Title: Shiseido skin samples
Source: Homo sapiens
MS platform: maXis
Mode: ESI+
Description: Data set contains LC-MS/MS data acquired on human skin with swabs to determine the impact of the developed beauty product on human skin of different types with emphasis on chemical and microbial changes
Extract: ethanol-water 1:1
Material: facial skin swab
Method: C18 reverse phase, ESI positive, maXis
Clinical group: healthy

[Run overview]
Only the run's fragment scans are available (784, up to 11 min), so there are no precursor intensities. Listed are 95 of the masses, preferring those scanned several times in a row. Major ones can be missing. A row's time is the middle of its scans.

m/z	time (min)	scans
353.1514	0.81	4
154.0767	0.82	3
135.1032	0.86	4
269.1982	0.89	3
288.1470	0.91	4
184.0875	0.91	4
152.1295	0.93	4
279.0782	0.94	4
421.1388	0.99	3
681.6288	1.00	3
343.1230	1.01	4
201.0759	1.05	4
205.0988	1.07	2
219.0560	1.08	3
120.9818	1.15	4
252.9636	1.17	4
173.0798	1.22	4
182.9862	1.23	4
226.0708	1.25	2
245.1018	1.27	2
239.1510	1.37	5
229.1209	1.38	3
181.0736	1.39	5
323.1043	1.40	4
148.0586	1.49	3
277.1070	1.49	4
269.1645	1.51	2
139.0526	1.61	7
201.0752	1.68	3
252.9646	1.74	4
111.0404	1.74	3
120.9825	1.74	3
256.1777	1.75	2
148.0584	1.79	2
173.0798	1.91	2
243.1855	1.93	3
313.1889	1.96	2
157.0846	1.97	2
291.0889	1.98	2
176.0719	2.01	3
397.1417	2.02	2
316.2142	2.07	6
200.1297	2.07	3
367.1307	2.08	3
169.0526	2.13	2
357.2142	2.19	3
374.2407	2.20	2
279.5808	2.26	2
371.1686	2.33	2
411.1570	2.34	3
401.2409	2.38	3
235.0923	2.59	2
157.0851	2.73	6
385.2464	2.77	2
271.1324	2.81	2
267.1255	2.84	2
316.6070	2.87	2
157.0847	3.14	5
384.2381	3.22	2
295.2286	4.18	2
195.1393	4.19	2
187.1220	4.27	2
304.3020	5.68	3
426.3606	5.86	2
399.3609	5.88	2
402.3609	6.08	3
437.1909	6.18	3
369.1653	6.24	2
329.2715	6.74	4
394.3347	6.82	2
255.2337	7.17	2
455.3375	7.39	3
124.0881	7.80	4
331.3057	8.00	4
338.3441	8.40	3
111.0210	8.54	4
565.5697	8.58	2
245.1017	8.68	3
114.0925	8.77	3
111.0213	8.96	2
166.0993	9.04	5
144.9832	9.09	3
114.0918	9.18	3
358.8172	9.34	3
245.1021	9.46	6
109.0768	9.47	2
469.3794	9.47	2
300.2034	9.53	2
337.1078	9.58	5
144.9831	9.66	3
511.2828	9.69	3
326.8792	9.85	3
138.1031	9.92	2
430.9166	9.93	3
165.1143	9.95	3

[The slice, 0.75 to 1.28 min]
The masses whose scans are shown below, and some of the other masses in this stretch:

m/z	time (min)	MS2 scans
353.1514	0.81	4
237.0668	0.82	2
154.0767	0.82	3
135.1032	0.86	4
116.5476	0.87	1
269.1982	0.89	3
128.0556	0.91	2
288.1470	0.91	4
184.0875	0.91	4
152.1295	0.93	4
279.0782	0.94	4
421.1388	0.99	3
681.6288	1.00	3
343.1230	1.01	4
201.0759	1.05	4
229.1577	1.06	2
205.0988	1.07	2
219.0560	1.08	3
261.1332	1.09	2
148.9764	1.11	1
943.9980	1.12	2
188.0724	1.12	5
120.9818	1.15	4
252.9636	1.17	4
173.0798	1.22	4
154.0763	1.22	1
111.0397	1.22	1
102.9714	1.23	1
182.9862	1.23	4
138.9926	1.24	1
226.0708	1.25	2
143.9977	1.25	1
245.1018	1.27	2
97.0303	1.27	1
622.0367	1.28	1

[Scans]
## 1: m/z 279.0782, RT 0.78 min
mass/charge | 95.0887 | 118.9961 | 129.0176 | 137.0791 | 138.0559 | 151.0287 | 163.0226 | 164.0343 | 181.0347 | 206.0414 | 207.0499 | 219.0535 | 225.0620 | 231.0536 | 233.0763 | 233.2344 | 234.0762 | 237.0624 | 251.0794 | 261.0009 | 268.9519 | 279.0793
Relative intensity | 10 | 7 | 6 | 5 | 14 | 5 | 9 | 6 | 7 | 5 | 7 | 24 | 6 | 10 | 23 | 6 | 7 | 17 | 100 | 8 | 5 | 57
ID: Best ion formula, uncertain: C16H11N2O3+. A better scan would help confirm this.
Peak formulas, by exact mass: 164.0343: C8H6NO3+; 251.0794: C15H11N2O2+ (CO lost); 279.0793: precursor

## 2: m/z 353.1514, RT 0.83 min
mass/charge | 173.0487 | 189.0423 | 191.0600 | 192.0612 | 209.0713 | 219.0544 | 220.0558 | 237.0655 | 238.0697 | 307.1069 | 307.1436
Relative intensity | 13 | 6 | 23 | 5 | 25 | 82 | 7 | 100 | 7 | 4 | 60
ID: Best ion formula, uncertain: C20H21N2O4+.
Peak formulas, by exact mass: 191.0600: C13H7N2+; 209.0713: C13H9N2O+; 237.0655: C14H9N2O2+; 307.1069: C18H15N2O3+ (C2H6O lost); 307.1436: C19H19N2O2+ (CH2O2 lost)

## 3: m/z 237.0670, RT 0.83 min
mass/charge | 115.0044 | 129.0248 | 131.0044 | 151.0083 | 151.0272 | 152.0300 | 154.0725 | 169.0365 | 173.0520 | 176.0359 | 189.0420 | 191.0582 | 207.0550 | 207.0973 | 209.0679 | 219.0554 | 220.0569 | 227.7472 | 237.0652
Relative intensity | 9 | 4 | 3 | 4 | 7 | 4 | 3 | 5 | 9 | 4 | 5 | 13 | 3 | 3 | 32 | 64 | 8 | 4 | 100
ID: Best ion formula, uncertain: C14H9N2O2+. A better scan would help confirm this.

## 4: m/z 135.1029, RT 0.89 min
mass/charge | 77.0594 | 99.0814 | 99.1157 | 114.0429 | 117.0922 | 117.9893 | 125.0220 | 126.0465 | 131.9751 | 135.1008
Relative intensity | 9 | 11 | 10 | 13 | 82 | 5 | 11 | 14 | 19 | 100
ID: Likely formula C6H14O3 ([M+H]+, ion C6H15O3+). A better scan would help confirm this.
Ranked candidates for C6H14O3 [M+H]+: Diglyme, COCCOCCOC: 0.40; something else: 0.60
Peak formulas, by exact mass: 77.0594: C3H9O2+ (C3H6O lost); 99.0814: C6H11O+ (2 H2O lost); 117.0922: C6H13O2+ (H2O lost); 135.1008: precursor

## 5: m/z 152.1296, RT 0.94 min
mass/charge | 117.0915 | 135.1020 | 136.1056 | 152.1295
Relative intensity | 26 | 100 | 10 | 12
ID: Comes out with scan 4, and the two masses fit one molecule, C6H14O3, as [M+H]+ there and [M+NH4]+ here. The ion is then C6H18NO3+.
Ranked candidates for C6H14O3 [M+NH4]+: 1,1'-oxydi-2-propanol, CC(O)COCC(C)O: 0.17; poly(propylene glycol) macromolecule, CC(O)COC(C)CO: 0.12; 3-(3-hydroxypropoxy)propan-1-ol, OCCCOCCCO: 0.07; something else: 0.64
Peak formulas, by exact mass: 117.0915: C6H13O2+ (H2O + NH3 lost); 135.1020: C6H15O3+ (NH3 lost); 152.1295: precursor

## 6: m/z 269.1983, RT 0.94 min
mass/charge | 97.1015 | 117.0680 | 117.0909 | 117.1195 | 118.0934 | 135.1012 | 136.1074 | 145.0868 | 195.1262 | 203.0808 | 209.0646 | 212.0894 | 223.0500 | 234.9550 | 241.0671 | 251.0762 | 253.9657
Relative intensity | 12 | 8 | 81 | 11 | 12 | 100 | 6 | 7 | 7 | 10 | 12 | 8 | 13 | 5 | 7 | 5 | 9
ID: Comes out with scan 4, and together they fit one molecule, C6H14O3, as [M+H]+ there and [2M+H]+ here. The ion is then C12H29O6+.
Peak formulas, by exact mass: 97.1015: C7H13+; 117.0909: C6H13O2+; 135.1012: C6H15O3+; 145.0868: C7H13O3+

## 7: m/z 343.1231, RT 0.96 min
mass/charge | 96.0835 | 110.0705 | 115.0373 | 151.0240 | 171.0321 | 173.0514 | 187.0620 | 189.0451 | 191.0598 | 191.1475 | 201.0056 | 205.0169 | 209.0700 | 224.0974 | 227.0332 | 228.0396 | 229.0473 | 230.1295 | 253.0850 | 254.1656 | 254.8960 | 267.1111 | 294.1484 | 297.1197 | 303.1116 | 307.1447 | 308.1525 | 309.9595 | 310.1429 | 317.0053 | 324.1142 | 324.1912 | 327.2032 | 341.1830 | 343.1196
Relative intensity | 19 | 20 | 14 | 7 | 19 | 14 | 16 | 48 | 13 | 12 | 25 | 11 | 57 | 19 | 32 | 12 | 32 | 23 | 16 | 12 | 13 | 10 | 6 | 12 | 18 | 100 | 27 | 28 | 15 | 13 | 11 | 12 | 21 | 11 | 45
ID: Precursor loses HCl to 307.1447, CH2O2 to 297.1197.

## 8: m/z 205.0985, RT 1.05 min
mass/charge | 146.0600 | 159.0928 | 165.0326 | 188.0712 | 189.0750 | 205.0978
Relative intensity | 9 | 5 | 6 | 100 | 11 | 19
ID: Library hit: Tryptophan; C11H12N2O2; [M+H]+; c1ccc2c(CC(N)C(=O)O)c[nH]c2c1. Could also be O=C(O)CNCc1c[nH]c2ccccc12. Belongs to Indoles and derivatives.
Peak formulas, by exact mass: 146.0600: C9H8NO+ (C2H5NO lost); 159.0928: C10H11N2+ (CH2O2 lost); 188.0712: C11H10NO2+ (NH3 lost); 205.0978: precursor

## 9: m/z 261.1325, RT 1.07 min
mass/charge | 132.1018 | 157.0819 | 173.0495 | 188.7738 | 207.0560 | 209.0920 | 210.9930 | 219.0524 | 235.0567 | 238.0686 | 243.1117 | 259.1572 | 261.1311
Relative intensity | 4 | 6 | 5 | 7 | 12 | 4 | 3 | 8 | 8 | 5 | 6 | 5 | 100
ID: Best ion formula, uncertain: C10H22NaO6+. This ion alone may not settle the call.

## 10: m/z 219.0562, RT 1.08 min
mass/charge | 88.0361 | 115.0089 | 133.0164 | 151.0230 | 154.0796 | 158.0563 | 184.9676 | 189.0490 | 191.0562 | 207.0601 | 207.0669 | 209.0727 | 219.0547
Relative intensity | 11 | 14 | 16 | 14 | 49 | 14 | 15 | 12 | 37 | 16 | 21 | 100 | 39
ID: Likely calcium adduct ion: CaC7H15O5+. A better scan would help confirm this.

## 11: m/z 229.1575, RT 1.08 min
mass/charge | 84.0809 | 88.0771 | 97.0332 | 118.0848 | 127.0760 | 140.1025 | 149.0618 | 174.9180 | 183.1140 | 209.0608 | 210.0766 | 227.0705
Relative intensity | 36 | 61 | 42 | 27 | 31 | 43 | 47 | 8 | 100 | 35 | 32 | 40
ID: Likely formula C11H20N2O3 ([M+H]+, ion C11H21N2O3+). Class: Carboxylic acids and derivatives. A better scan would help confirm this.
Peak formulas, by exact mass: 84.0809: C5H10N+; 88.0771: C4H10NO+; 118.0848: C5H12NO2+; 127.0760: C7H11O2+; 183.1140: C9H15N2O2+ (C2H6O lost)

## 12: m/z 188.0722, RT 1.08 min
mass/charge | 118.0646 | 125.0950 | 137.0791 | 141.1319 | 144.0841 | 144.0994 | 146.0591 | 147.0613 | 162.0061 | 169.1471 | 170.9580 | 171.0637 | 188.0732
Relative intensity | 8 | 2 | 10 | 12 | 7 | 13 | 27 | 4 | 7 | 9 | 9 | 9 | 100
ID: Appears at about the same time as scan 8, and the two masses fit one molecule, C11H12N2O2, as [M+H]+ there and [M+H-NH3]+ here. The ion is then C11H10NO2+.

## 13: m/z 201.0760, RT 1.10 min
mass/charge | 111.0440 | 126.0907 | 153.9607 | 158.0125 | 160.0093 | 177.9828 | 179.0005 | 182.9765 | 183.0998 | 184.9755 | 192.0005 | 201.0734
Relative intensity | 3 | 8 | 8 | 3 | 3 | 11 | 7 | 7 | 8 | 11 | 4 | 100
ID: Likely inorganic or metal-containing ion. A better scan would help confirm this.

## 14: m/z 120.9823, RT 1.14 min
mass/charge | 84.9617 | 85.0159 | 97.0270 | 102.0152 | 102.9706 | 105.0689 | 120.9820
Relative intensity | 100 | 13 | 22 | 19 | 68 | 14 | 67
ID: Precursor loses H2O to 102.9706, 2 H2O to 84.9617.

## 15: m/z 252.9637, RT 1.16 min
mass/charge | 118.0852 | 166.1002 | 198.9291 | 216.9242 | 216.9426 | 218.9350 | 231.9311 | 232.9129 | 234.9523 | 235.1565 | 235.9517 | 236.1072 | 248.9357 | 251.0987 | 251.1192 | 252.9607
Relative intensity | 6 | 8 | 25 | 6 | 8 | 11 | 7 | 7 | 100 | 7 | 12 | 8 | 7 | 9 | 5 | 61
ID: Likely inorganic or metal-containing ion.

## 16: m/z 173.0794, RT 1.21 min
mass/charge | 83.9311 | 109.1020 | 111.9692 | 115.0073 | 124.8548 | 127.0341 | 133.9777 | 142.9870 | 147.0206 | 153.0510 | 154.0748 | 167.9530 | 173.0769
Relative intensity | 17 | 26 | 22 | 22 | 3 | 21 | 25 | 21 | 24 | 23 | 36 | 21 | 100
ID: Best ion formula, uncertain: C6H14NaO4+. This ion alone may not settle the call. Much of the strong signal is not assigned to this ion.

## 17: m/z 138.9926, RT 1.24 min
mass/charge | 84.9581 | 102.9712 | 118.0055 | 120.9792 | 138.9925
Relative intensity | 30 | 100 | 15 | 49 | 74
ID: Likely calcium adduct ion: CaCH7O5+.

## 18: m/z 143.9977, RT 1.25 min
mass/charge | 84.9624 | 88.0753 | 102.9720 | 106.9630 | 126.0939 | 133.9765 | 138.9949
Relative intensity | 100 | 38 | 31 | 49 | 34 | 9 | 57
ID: Likely inorganic or metal-containing ion. A better scan would help confirm this.

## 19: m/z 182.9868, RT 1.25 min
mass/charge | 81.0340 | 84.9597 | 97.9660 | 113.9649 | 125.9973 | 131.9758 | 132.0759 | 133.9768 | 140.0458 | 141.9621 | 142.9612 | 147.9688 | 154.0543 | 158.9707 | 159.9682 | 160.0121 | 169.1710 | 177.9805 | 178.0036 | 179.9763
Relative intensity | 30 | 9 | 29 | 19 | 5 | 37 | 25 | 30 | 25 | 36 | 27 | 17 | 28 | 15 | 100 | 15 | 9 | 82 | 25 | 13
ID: Best ion formula, uncertain: C9H4NaOS+. A better scan would help confirm this. Much of the strong signal is not assigned to this ion.

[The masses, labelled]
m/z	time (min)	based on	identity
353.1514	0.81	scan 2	tentatively C20H21N2O4+
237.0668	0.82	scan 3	tentatively C14H9N2O2+
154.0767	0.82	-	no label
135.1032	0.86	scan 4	probably C6H14O3 [M+H]+
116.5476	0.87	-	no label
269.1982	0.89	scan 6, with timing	probably [2M+H]+ of the molecule that gives 135.1032 (C6H14O3)
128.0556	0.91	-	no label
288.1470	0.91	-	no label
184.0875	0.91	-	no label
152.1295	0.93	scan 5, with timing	probably [M+NH4]+ of the molecule that gives 135.1032 (C6H14O3)
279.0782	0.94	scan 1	tentatively C16H11N2O3+
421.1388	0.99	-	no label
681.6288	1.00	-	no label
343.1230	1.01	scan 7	no label
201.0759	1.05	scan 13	probably an inorganic or metal-containing ion
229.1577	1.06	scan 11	probably C11H20N2O3 [M+H]+
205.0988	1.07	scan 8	putatively Tryptophan or an isomer, C11H12N2O2 [M+H]+
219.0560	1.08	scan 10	probably a calcium adduct ion
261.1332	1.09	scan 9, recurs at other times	tentatively C10H22NaO6+ (perhaps background, or a peak's tail)
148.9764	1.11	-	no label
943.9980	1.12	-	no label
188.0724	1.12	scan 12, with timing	probably [M+H-NH3]+ of the molecule that gives 205.0988 (putatively Tryptophan or an isomer)
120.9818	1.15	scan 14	no label
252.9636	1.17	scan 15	probably an inorganic or metal-containing ion
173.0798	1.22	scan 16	tentatively C6H14NaO4+ (the spectrum may be mixed)
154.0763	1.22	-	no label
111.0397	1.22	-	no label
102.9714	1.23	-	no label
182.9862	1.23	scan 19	tentatively C9H4NaOS+ (the spectrum may be mixed)
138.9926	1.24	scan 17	probably a calcium adduct ion
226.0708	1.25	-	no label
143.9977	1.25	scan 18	probably an inorganic or metal-containing ion
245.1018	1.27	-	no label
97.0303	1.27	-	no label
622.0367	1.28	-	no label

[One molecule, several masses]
- At 0.86 min, 3 masses probably come from one molecule, C6H14O3: 135.1032 [M+H]+, 152.1295 [M+NH4]+ and 269.1982 [2M+H]+.
- At 1.07 min, 2 masses probably come from one molecule, putatively Tryptophan or an isomer (C11H12N2O2): 205.0988 [M+H]+ and 188.0724 [M+H-NH3]+.